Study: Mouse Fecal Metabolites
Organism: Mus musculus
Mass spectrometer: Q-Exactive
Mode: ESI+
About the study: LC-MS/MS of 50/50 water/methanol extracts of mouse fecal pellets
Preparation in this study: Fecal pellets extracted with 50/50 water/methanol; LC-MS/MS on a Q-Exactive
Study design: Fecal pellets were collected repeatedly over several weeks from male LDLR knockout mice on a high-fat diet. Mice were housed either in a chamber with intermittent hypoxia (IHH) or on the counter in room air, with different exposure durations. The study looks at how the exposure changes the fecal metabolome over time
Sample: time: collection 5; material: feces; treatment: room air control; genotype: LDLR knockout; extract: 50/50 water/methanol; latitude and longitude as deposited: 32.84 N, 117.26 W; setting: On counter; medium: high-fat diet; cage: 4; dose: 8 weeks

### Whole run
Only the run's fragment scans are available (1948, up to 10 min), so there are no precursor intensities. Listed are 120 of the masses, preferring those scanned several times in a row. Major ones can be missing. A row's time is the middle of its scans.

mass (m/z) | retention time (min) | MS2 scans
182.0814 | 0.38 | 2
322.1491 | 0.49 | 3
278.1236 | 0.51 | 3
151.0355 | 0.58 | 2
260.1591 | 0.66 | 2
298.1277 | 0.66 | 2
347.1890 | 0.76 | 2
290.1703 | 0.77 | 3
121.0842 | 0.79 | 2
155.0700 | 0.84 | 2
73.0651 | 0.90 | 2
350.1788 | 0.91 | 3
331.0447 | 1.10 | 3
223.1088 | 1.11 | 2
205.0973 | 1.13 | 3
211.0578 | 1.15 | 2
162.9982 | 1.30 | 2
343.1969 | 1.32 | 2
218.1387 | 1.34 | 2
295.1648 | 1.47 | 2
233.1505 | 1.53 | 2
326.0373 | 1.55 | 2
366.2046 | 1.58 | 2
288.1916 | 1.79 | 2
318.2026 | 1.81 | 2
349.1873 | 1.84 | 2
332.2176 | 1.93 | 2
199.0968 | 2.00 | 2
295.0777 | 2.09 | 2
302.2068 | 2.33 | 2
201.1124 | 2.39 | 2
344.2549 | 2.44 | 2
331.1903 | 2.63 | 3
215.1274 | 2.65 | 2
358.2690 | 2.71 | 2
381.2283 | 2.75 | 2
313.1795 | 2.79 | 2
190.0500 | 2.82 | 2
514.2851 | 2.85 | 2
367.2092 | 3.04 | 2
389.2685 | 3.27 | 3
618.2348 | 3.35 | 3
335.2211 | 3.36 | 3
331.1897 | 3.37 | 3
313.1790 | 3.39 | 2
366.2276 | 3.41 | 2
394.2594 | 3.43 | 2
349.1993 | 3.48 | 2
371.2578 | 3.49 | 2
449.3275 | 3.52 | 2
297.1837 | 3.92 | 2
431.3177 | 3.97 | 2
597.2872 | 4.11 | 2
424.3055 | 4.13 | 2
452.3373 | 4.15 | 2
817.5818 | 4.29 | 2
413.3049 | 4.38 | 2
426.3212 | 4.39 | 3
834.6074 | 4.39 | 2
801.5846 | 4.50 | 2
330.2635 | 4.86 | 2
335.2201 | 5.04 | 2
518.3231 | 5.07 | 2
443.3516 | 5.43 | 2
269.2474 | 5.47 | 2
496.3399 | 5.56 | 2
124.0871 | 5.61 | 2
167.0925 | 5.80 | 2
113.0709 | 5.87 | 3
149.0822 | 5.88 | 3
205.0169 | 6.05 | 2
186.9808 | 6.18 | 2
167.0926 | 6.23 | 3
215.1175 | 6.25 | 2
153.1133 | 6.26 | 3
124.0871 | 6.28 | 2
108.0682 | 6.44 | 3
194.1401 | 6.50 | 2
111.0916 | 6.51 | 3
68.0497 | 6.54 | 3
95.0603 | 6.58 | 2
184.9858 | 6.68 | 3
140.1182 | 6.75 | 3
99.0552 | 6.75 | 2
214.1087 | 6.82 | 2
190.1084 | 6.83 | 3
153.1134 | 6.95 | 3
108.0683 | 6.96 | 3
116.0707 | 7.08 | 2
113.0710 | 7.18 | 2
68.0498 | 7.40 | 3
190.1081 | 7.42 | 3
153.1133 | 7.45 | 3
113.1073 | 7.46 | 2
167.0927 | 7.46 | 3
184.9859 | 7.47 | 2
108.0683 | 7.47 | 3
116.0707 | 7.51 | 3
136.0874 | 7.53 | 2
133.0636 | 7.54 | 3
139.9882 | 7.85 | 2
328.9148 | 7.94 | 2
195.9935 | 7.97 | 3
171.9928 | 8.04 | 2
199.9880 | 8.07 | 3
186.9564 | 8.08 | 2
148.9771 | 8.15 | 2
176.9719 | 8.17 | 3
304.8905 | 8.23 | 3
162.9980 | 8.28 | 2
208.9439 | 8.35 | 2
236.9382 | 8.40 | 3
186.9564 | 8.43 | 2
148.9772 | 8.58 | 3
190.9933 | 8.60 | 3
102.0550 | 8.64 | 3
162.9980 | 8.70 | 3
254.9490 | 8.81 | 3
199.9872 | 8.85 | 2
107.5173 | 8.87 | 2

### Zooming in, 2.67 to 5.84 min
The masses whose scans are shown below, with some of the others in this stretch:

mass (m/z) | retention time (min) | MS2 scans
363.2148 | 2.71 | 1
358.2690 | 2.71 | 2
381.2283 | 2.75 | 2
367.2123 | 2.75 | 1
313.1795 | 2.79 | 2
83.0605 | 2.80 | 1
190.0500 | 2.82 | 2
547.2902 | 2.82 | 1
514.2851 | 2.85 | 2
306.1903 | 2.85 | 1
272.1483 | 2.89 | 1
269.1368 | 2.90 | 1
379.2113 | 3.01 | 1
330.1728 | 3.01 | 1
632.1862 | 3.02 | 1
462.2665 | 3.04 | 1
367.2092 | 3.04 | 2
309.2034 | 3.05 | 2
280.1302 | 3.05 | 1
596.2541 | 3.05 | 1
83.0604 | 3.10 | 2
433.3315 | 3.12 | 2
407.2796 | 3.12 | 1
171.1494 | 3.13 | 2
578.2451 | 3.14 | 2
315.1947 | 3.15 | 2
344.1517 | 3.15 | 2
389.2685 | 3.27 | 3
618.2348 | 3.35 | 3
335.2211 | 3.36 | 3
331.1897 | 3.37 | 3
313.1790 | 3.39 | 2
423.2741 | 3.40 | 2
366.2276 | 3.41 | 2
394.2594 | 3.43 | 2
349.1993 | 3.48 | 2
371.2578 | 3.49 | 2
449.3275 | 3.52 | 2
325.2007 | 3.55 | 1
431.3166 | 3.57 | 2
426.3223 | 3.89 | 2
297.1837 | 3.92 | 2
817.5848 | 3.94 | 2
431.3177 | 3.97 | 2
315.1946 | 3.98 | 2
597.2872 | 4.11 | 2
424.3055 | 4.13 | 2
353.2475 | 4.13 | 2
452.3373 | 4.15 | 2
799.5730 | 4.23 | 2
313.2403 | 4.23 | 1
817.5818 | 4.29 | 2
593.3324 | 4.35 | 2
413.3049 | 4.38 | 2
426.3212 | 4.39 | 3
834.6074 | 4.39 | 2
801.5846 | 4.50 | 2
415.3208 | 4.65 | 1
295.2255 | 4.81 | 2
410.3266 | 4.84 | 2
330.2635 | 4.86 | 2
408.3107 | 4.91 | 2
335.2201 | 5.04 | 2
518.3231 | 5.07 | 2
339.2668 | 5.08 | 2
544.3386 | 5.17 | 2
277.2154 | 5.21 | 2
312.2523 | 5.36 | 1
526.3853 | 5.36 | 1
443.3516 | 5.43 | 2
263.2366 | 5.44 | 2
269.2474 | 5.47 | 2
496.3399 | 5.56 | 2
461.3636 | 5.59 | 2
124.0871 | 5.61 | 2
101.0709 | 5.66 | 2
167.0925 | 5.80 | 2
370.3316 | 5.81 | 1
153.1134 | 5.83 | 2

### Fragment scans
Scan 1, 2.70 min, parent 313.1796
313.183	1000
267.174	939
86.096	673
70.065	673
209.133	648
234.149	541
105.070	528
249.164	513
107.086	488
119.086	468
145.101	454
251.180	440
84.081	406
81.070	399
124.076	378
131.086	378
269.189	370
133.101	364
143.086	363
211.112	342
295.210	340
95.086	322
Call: Losses from the precursor: CO2 to 269.189, CH2O2 to 267.174, CH2O2 + H2O to 249.164. By mass alone: 145.101 C11H13+, 143.086 C11H11+, 133.101 C10H13+, 131.086 C10H11+, 119.086 C9H11+, 107.086 C8H11+, 105.070 C8H9+, 95.086 C7H11+, 86.096 C5H12N+, 84.081 C5H10N+, 81.070 C6H9+, 70.065 C4H8N+. Often a marker: 86.096 (leucine or isoleucine immonium), 84.081 (lysine or pipecolate immonium), 70.065 (proline immonium); isomers are possible.

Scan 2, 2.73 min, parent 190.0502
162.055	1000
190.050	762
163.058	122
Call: Likely Kynurenic acid, O=C(O)c1cc(=O)c2ccccc2[nH]1 (C10H7NO3, [M+H]+).
Structure candidates for C10H7NO3 [M+H]+, most likely first: Kynurenic acid, O=C(O)c1cc(=O)c2ccccc2[nH]1: 79% | 8-hydroxy-2-quinolinecarboxylic acid, O=C(O)c1ccc2cccc(O)c2n1: 5% | not listed: 16%
Peaks: 162.055 C9H8NO2+ | 190.050 C10H8NO3+ (precursor)

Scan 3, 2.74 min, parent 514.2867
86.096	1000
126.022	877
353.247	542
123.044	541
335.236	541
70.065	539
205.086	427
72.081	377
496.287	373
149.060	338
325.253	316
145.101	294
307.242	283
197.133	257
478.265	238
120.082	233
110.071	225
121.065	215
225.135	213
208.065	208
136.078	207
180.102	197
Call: [M+H]+ of C26H43NO7S; a weak lead is CC(CCC(=O)NCCS(=O)(=O)O)C1CCC2C3C(O)CC4CC(O)CCC4(C)C3CC(=O)C12C or something close to it. This scan alone may not settle the call.
Structure candidates for C26H43NO7S [M+H]+, most likely first: CC(CCC(=O)NCCS(=O)(=O)O)C1CCC2C3C(O)CC4CC(O)CCC4(C)C3CC(=O)C12C: 40% | CC(CCC(=O)NCCS(=O)(=O)O)C1CC(O)C2C3CCC4CC(O)CCC4(C)C3CC(=O)C12C (in silico): 3% | not listed: 57%
Peaks: 70.065 C4H8N+ | 72.081 C4H10N+ | 86.096 C5H12N+ | 121.065 C8H9O+ | 123.044 C7H7O2+ | 126.022 C2H8NO3S+ | 145.101 C11H13+ | 149.060 C9H9O2+ | 180.102 C10H14NO2+ | 197.133 C15H17+ | 205.086 C12H13O3+ | 208.065 C7H14NO4S+ | 225.135 C12H19NO3+• | 307.242 C23H31+ | 325.253 C23H33O+ | 335.236 C24H31O+ | 353.247 C24H33O2+ | 478.265 C26H40NO5S+

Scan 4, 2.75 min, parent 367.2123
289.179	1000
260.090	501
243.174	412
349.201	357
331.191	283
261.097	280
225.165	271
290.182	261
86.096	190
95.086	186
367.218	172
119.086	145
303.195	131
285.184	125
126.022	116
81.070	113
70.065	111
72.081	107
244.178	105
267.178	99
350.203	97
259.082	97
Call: Losses from the precursor: H2O to 349.201, 2 H2O to 331.191, CH2O2 + H2O to 303.195. By mass alone: 119.086 C9H11+, 95.086 C7H11+, 86.096 C5H12N+, 81.070 C6H9+, 72.081 C4H10N+, 70.065 C4H8N+. Often a marker: 86.096 (leucine or isoleucine immonium); isomers are possible.

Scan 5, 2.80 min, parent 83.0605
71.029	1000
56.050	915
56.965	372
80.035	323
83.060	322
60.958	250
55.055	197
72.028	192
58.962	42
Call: The ion is C4H7N2+. This scan alone may not settle the call. Some main peaks are unassigned, so the spectrum may be mixed.

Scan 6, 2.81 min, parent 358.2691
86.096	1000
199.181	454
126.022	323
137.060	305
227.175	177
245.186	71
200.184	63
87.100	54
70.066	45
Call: Likely formula C18H35N3O4 ([M+H]+, ion C18H36N3O4+).
Structure candidates for C18H35N3O4 [M+H]+, most likely first: Leu-leu-leu, CC(C)CC(N)C(=O)NC(CC(C)C)C(=O)NC(CC(C)C)C(=O)O: 15% | Ile-Ile-Ile, CCC(C)C(N)C(=O)NC(C(=O)NC(C(=O)O)C(C)CC)C(C)CC: 4% | not listed: 81%
Peaks: 70.066 C4H8N+ | 86.096 C5H12N+ | 137.060 C8H9O2+ | 199.181 C11H23N2O+ | 227.175 C12H23N2O2+ | 245.186 C12H25N2O3+

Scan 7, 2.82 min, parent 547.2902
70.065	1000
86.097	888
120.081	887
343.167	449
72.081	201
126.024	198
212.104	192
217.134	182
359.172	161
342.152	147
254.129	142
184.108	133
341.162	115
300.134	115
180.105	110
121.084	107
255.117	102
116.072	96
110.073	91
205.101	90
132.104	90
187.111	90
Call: Likely formula C26H38N6O7 ([M+H]+, ion C26H39N6O7+).
Peaks: 70.065 C4H8N+ | 72.081 C4H10N+ | 86.097 C5H12N+ | 120.081 C8H10N+ | 184.108 C8H14N3O2+ | 187.111 C13H15O+ | 205.101 C16H13+ | 212.104 C9H14N3O3+ | 217.134 C13H17N2O+ | 254.129 C15H16N3O+ | 255.117 C20H15+ | 300.134 C16H18N3O3+ | 342.152 C14H22N4O6+• | 343.167 C19H23N2O4+ | 359.172 C18H23N4O4+

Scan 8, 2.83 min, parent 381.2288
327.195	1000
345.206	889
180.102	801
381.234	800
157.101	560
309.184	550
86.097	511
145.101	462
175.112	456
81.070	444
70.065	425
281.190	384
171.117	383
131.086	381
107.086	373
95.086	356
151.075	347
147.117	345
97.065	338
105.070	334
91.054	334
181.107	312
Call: Tentative formulas, best first: C22H29N4O2+ 0.53. The first would be C22H28N4O2 as [M+H]+. Under C22H29N4O2+: assigned ions: 345.206 C22H25N4+, 281.190 C20H25O+, 180.102 C10H14NO2+, 175.112 C12H15O+, 171.117 C13H15+, 157.101 C12H13+, 151.075 C9H11O2+, 147.117 C11H15+, 145.101 C11H13+, 131.086 C10H11+, 107.086 C8H11+, 105.070 C8H9+, 97.065 C6H9O+, 95.086 C7H11+, 91.054 C7H7+, 86.097 C5H12N+, 81.070 C6H9+, 70.065 C4H8N+.

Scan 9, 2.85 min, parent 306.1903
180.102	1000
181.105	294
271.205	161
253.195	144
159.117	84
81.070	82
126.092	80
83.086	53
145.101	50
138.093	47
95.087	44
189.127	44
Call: Ion formula probably C14H28NO6+. This scan alone may not settle the call. Some main peaks are unassigned, so the spectrum may be mixed.

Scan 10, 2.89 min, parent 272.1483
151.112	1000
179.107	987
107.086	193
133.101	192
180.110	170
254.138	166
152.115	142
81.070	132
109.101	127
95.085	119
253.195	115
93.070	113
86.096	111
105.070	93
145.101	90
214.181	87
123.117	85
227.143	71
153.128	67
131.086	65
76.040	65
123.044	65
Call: Likely formula C13H21NO5 ([M+H]+, ion C13H22NO5+). Likely class: Carboxylic acids and derivatives.
Peaks: 76.040 C2H6NO2+ | 81.070 C6H9+ | 86.096 C5H12N+ | 93.070 C7H9+ | 95.085 C7H11+ | 105.070 C8H9+ | 107.086 C8H11+ | 109.101 C8H13+ | 123.044 C7H7O2+ | 123.117 C9H15+ | 131.086 C10H11+ | 133.101 C10H13+ | 145.101 C11H13+ | 151.112 C10H15O+ | 153.128 C10H17O+ | 179.107 C11H15O2+ | 254.138 C13H20NO4+

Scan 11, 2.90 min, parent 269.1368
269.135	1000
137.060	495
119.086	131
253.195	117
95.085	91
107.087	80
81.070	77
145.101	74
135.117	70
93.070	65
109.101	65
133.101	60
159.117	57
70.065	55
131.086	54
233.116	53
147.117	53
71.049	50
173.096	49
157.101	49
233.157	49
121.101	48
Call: Losses from the precursor: 2 H2O to 233.116. By mass alone: 159.117 C12H15+, 157.101 C12H13+, 147.117 C11H15+, 145.101 C11H13+, 135.117 C10H15+, 133.101 C10H13+, 131.086 C10H11+, 121.101 C9H13+, 119.086 C9H11+, 109.101 C8H13+, 95.085 C7H11+, 93.070 C7H9+, 81.070 C6H9+, 71.049 C4H7O+, 70.065 C4H8N+.

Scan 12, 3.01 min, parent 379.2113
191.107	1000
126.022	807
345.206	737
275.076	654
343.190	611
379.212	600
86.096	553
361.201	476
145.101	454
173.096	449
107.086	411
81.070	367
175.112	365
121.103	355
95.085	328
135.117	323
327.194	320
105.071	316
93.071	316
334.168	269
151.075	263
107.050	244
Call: Losses from the precursor: H2O to 361.201, 2 H2O to 343.190. By mass alone: 145.101 C11H13+, 135.117 C10H15+, 107.086 C8H11+, 107.050 C7H7O+, 95.085 C7H11+, 93.071 C7H9+, 86.096 C5H12N+, 81.070 C6H9+. Often a marker: 86.096 (leucine or isoleucine immonium); isomers are possible.

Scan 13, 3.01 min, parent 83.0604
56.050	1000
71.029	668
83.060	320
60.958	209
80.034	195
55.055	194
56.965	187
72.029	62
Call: The ion is C4H7N2+. This scan alone may not settle the call.

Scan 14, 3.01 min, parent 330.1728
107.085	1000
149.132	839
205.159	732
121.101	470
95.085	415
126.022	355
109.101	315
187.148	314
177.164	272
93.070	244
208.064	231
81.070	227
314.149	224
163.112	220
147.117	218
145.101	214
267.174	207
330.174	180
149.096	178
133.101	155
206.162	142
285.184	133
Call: Ion formula probably C16H28NO4S+. This scan alone may not settle the call.
Peaks: 81.070 C6H9+ | 93.070 C7H9+ | 95.085 C7H11+ | 107.085 C8H11+ | 109.101 C8H13+ | 121.101 C9H13+ | 126.022 C2H8NO3S+ | 133.101 C10H13+ | 145.101 C11H13+ | 147.117 C11H15+ | 149.096 C10H13O+ | 149.132 C11H17+ | 163.112 C11H15O+ | 177.164 C13H21+ | 187.148 C14H19+ | 205.159 C14H21O+ | 208.064 C7H14NO4S+ | 330.174 C16H28NO4S+ (precursor)

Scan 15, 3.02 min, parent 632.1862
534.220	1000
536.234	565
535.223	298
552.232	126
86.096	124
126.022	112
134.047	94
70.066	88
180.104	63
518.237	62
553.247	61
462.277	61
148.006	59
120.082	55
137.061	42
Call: Losses from the precursor: SO3 to 552.232. By mass alone: 86.096 C5H12N+, 70.066 C4H8N+.

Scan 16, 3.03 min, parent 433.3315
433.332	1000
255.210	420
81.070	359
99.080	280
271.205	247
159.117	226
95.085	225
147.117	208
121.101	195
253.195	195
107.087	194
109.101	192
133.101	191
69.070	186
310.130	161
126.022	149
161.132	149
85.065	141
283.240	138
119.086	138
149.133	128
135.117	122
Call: By mass alone: 161.132 C12H17+, 159.117 C12H15+, 149.133 C11H17+, 147.117 C11H15+, 135.117 C10H15+, 133.101 C10H13+, 121.101 C9H13+, 119.086 C9H11+, 109.101 C8H13+, 95.085 C7H11+, 81.070 C6H9+, 69.070 C5H9+.

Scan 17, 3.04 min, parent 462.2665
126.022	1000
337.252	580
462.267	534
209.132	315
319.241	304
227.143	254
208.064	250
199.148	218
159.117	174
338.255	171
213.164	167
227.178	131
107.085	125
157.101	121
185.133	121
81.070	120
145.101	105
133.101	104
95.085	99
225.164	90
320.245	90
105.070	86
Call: Ion formula probably C26H40NO4S+.
Peaks: 81.070 C6H9+ | 95.085 C7H11+ | 105.070 C8H9+ | 107.085 C8H11+ | 126.022 C2H8NO3S+ | 133.101 C10H13+ | 145.101 C11H13+ | 157.101 C12H13+ | 159.117 C12H15+ | 185.133 C14H17+ | 199.148 C15H19+ | 208.064 C7H14NO4S+ | 209.132 C16H17+ | 213.164 C16H21+ | 225.164 C17H21+ | 227.143 C16H19O+ | 227.178 C17H23+ | 319.241 C24H31+ | 337.252 C24H33O+ | 462.267 C26H40NO4S+ (precursor)

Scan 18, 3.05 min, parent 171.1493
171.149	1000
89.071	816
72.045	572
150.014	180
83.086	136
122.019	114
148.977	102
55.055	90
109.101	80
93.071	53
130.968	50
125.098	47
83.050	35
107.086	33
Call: [M+H]+ of C9H18N2O; best candidate, uncertain: 3-Cyclohexyl-1,1-dimethylurea, CN(C)C(=O)NC1CCCCC1.
Structure candidates for C9H18N2O [M+H]+, most likely first: 3-Cyclohexyl-1,1-dimethylurea, CN(C)C(=O)NC1CCCCC1: 62% | not listed: 38%
Peaks: 55.055 C4H7+ | 72.045 C3H6NO+ | 83.050 C5H7O+ | 83.086 C6H11+ | 89.071 C3H9N2O+ | 93.071 C7H9+ | 107.086 C8H11+ | 109.101 C8H13+ | 171.149 C9H19N2O+ (precursor)

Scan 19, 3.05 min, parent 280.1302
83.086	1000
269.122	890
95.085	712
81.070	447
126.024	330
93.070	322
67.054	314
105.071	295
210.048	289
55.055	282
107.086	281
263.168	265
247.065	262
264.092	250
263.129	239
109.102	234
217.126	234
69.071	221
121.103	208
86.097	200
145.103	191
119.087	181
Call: By mass alone: 107.086 C8H11+, 95.085 C7H11+, 93.070 C7H9+, 86.097 C5H12N+, 83.086 C6H11+, 81.070 C6H9+, 69.071 C5H9+, 67.054 C5H7+, 55.055 C4H7+. Often a marker: 86.097 (leucine or isoleucine immonium); isomers are possible.

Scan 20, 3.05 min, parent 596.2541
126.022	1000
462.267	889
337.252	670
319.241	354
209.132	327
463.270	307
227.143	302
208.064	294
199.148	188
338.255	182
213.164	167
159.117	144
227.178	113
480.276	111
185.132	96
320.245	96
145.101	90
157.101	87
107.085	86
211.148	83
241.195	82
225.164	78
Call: [M+H]+ of C26H45NO10S2; a weak lead is 3-Sulfocholyltaurine, CC(CCC(=O)NCCS(=O)(=O)O)C1CCC2C3C(O)CC4CC(OS(=O)(=O)O)CCC4(C)C3CC(O)C12C or something close to it. Likely class: Steroids and steroid derivatives.
Structure candidates for C26H45NO10S2 [M+H]+, most likely first: 3-Sulfocholyltaurine, CC(CCC(=O)NCCS(=O)(=O)O)C1CCC2C3C(O)CC4CC(OS(=O)(=O)O)CCC4(C)C3CC(O)C12C: 40% | CC(CCC(=O)NCCS(=O)(=O)O)C1CCC2C3C(OS(=O)(=O)O)CC4CC(O)CCC4(C)C3CC(O)C12C: 13% | CC(CCC(=O)NCCS(=O)(=O)O)C1CCC2C3C(OS(=O)(=O)O)C(O)C4CC(O)CCC4(C)C3CCC12C: 6% | not listed: 41%
Peaks: 107.085 C8H11+ | 126.022 C2H8NO3S+ | 145.101 C11H13+ | 157.101 C12H13+ | 159.117 C12H15+ | 185.132 C14H17+ | 199.148 C15H19+ | 208.064 C7H14NO4S+ | 209.132 C16H17+ | 211.148 C16H19+ | 213.164 C16H21+ | 225.164 C17H21+ | 227.143 C16H19O+ | 227.178 C17H23+ | 241.195 C18H25+ | 319.241 C24H31+ | 337.252 C24H33O+ | 462.267 C22H40NO9+

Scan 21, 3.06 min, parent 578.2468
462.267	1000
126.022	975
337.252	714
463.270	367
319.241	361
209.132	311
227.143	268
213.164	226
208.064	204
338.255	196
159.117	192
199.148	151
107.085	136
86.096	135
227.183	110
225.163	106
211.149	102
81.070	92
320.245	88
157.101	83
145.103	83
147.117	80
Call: [M+H-H2O]+ of C26H45NO10S2; a weak lead is 3-Sulfocholyltaurine, CC(CCC(=O)NCCS(=O)(=O)O)C1CCC2C3C(O)CC4CC(OS(=O)(=O)O)CCC4(C)C3CC(O)C12C or something close to it.
Structure candidates, most likely first: 3-Sulfocholyltaurine, CC(CCC(=O)NCCS(=O)(=O)O)C1CCC2C3C(O)CC4CC(OS(=O)(=O)O)CCC4(C)C3CC(O)C12C as [M+H-H2O]+: 20% | CC(CCC(=O)NCCS(=O)(=O)O)C1CCC2C3C(OS(=O)(=O)O)CC4CC(O)CCC4(C)C3CC(O)C12C as [M+H-H2O]+: 7% | CC(CCC(=O)NCCS(=O)(=O)O)C1CCC2C3C(O)C=C4CC(OS(=O)(=O)O)CCC4(C)C3CCC12C as [M+H]+: 6% | not listed: 67%
Peaks: 81.070 C6H9+ | 86.096 C5H12N+ | 107.085 C8H11+ | 126.022 C2H8NO3S+ | 147.117 C11H15+ | 157.101 C12H13+ | 159.117 C12H15+ | 199.148 C15H19+ | 208.064 C7H14NO4S+ | 209.132 C16H17+ | 211.149 C16H19+ | 213.164 C16H21+ | 225.163 C17H21+ | 227.143 C16H19O+ | 227.183 C14H27S+ | 319.241 C24H31+ | 337.252 C24H33O+ | 462.267 C22H40NO9+

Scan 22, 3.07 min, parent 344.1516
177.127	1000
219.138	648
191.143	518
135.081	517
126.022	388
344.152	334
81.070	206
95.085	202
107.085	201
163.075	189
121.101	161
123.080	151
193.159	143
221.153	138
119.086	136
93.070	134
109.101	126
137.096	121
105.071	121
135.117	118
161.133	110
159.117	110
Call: Likely formula C16H25NO5S ([M+H]+, ion C16H26NO5S+).
Peaks: 81.070 C6H9+ | 93.070 C7H9+ | 95.085 C7H11+ | 105.071 C8H9+ | 107.085 C8H11+ | 109.101 C8H13+ | 119.086 C9H11+ | 121.101 C9H13+ | 123.080 C8H11O+ | 126.022 C2H8NO3S+ | 135.081 C9H11O+ | 135.117 C10H15+ | 137.096 C9H13O+ | 159.117 C12H15+ | 161.133 C12H17+ | 163.075 C10H11O2+ | 177.127 C12H17O+ | 191.143 C13H19O+ | 193.159 C13H21O+ | 219.138 C14H19O2+ | 221.153 C14H21O2+ | 344.152 C16H26NO5S+ (precursor)

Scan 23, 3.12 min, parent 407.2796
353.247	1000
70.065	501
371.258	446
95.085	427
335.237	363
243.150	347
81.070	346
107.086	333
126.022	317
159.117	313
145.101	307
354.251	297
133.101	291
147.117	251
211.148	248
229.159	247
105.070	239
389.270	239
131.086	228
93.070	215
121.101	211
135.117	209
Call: Losses from the precursor: H2O to 389.270, 2 H2O to 371.258, 3 H2O to 353.247. By mass alone: 159.117 C12H15+, 147.117 C11H15+, 145.101 C11H13+, 135.117 C10H15+, 133.101 C10H13+, 131.086 C10H11+, 121.101 C9H13+, 107.086 C8H11+, 105.070 C8H9+, 95.085 C7H11+, 93.070 C7H9+, 81.070 C6H9+, 70.065 C4H8N+. Often a marker: 70.065 (proline immonium); isomers are possible.

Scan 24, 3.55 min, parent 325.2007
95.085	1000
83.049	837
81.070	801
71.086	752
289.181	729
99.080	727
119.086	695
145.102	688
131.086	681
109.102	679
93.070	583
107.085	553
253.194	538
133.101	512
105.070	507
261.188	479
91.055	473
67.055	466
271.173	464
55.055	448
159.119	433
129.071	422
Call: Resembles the [M+H-H2O]+ spectrum of FA 18:2;O3 (m/z 311.2217); the precursor differs by +O -H2. Ion formula C18H29O5+. Treat the relationship as a lead only.
Peaks: 55.055 C4H7+ | 67.055 C5H7+ | 81.070 C6H9+ | 83.049 C5H7O+ | 91.055 C7H7+ | 93.070 C7H9+ | 95.085 C7H11+ | 105.070 C8H9+ | 107.085 C8H11+ | 109.102 C8H13+ | 119.086 C9H11+ | 131.086 C10H11+ | 133.101 C10H13+ | 145.102 C11H13+ | 289.181 C18H25O3+

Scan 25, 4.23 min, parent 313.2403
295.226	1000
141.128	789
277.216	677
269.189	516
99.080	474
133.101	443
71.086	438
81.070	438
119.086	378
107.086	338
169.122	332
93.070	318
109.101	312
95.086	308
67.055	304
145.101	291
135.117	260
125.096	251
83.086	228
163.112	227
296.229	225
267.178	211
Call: By mass alone: 135.117 C10H15+, 109.101 C8H13+, 107.086 C8H11+, 95.086 C7H11+, 93.070 C7H9+, 83.086 C6H11+, 81.070 C6H9+, 71.086 C5H11+, 67.055 C5H7+.

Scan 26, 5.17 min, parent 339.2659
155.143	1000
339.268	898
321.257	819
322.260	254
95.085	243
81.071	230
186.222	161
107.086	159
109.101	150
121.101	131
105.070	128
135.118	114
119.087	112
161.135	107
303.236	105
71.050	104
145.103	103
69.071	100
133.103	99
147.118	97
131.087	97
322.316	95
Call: The ion is C24H35O+.
Peaks: 69.071 C5H9+ | 71.050 C4H7O+ | 81.071 C6H9+ | 95.085 C7H11+ | 105.070 C8H9+ | 107.086 C8H11+ | 109.101 C8H13+ | 121.101 C9H13+ | 155.143 C10H19O+ | 321.257 C24H33+ | 339.268 C24H35O+ (precursor)

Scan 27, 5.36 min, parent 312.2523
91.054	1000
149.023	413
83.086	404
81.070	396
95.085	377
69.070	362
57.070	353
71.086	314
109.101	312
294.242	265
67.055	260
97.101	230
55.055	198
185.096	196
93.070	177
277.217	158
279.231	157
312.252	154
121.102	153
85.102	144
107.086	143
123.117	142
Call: The ion is C18H34NO3+.
Peaks: 55.055 C4H7+ | 57.070 C4H9+ | 67.055 C5H7+ | 69.070 C5H9+ | 71.086 C5H11+ | 81.070 C6H9+ | 83.086 C6H11+ | 85.102 C6H13+ | 91.054 C7H7+ | 93.070 C7H9+ | 95.085 C7H11+ | 97.101 C7H13+ | 107.086 C8H11+ | 109.101 C8H13+ | 121.102 C9H13+ | 123.117 C9H15+ | 277.217 C18H29O2+ | 294.242 C18H32NO2+ | 312.252 C18H34NO3+ (precursor)

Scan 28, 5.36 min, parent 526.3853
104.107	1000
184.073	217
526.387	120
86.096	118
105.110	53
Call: The ion is C26H57NO7P+. Likely class: Glycerophospholipids.
Peaks: 86.096 C5H12N+ | 104.107 C5H14NO+ | 184.073 C5H15NO4P+ | 526.387 C26H57NO7P+ (precursor)

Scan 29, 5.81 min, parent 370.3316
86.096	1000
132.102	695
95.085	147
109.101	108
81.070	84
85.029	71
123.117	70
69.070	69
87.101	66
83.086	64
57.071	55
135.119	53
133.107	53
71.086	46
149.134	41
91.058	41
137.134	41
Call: Likely formula C22H43NO3 ([M+H]+, ion C22H44NO3+). Likely class: Carboxylic acids and derivatives.
Peaks: 57.071 C4H9+ | 69.070 C5H9+ | 71.086 C5H11+ | 81.070 C6H9+ | 83.086 C6H11+ | 85.029 C4H5O2+ | 86.096 C5H12N+ | 95.085 C7H11+ | 109.101 C8H13+ | 123.117 C9H15+ | 132.102 C6H14NO2+

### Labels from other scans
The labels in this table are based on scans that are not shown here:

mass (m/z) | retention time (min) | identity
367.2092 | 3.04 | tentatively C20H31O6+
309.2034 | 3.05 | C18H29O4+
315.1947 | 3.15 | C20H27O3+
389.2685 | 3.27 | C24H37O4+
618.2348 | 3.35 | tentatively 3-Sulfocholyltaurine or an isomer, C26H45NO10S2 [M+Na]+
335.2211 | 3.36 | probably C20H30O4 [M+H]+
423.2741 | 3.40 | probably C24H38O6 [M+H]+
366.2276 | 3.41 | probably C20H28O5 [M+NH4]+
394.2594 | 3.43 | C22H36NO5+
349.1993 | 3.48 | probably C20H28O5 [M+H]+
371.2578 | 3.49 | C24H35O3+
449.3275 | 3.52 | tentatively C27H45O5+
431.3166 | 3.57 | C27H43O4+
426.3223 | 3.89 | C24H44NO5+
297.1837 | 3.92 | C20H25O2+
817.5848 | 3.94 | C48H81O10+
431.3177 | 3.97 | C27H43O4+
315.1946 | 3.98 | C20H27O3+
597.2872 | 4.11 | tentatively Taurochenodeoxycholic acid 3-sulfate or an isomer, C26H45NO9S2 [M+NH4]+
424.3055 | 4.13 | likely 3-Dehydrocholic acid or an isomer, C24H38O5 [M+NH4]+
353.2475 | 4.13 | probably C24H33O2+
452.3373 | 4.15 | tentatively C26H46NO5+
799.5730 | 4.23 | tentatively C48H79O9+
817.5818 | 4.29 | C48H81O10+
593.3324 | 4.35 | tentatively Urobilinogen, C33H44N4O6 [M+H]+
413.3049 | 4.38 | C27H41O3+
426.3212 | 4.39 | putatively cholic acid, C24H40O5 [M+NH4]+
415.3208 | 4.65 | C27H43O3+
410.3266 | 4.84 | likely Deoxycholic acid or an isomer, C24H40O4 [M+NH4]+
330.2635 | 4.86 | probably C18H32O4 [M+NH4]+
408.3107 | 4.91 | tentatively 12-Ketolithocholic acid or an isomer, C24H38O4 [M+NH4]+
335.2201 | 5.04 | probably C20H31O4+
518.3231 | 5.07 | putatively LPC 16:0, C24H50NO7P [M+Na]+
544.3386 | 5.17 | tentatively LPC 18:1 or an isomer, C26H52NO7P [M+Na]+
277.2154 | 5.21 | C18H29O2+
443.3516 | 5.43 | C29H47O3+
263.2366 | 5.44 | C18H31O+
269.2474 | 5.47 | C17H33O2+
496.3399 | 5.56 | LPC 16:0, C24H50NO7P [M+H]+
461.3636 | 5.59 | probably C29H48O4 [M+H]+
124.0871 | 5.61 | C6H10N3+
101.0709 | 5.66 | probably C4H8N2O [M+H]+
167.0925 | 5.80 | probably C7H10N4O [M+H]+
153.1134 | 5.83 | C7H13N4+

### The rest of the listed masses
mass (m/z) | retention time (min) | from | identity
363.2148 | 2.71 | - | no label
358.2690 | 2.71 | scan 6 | probably C18H35N3O4 [M+H]+
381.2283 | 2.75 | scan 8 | no label
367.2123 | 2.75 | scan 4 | no label
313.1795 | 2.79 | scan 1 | no label
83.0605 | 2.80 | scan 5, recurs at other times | probably C4H7N2+ (the spectrum may be mixed) (perhaps background, or a peak's tail)
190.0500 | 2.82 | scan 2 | likely Kynurenic acid, C10H7NO3 [M+H]+
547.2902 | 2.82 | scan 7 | probably C26H38N6O7 [M+H]+
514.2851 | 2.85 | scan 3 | tentatively CC(CCC(=O)NCCS(=O)(=O)O)C1CCC2C3C(O)CC4CC(O)CCC4(C)C3CC(=O)C12C or an isomer, C26H43NO7S [M+H]+
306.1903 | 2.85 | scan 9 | tentatively C14H28NO6+ (the spectrum may be mixed)
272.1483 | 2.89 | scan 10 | probably C13H21NO5 [M+H]+
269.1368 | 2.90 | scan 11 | no label
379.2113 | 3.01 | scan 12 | no label
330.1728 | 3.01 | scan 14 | tentatively C16H28NO4S+
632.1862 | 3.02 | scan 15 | no label
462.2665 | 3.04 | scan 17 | tentatively C26H40NO4S+
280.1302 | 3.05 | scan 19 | no label
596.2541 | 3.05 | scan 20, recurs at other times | tentatively 3-Sulfocholyltaurine or an isomer, C26H45NO10S2 [M+H]+ (perhaps background, or a peak's tail)
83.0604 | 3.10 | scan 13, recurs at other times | probably C4H7N2+ (perhaps background, or a peak's tail)
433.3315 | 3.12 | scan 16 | no label
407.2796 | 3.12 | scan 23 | no label
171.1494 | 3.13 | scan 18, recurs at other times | tentatively 3-Cyclohexyl-1,1-dimethylurea, C9H18N2O [M+H]+ (perhaps background, or a peak's tail)
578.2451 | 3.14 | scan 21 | tentatively 3-Sulfocholyltaurine or an isomer, C26H45NO10S2 [M+H-H2O]+
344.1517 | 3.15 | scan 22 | probably C16H25NO5S [M+H]+
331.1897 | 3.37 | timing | probably [M+H-H2O]+ of the molecule that gives 366.2276 (C20H28O5)
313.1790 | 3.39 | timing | probably [M+H-2H2O]+ of the molecule that gives 366.2276 (C20H28O5)
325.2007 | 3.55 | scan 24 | C18H29O5+
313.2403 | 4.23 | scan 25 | no label
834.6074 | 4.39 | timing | probably [2M+NH4]+ of the molecule that gives 426.3212 (putatively cholic acid)
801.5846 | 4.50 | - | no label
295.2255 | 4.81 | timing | probably [M+H-H2O]+ of the molecule that gives 330.2635 (C18H32O4)
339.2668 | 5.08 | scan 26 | C24H35O+
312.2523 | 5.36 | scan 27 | C18H34NO3+
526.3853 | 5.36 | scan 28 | C26H57NO7P+
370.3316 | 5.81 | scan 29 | probably C22H43NO3 [M+H]+

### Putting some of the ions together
- At 3.41 min, 3 masses probably come from one molecule, C20H28O5: 366.2276 [M+NH4]+, 331.1897 [M+H-H2O]+ and 313.1790 [M+H-2H2O]+.
- At 4.39 min, 2 masses probably come from one molecule, putatively cholic acid (C24H40O5): 426.3212 [M+NH4]+ and 834.6074 [2M+NH4]+.
- At 4.86 min, 2 masses probably come from one molecule, C18H32O4: 330.2635 [M+NH4]+ and 295.2255 [M+H-H2O]+.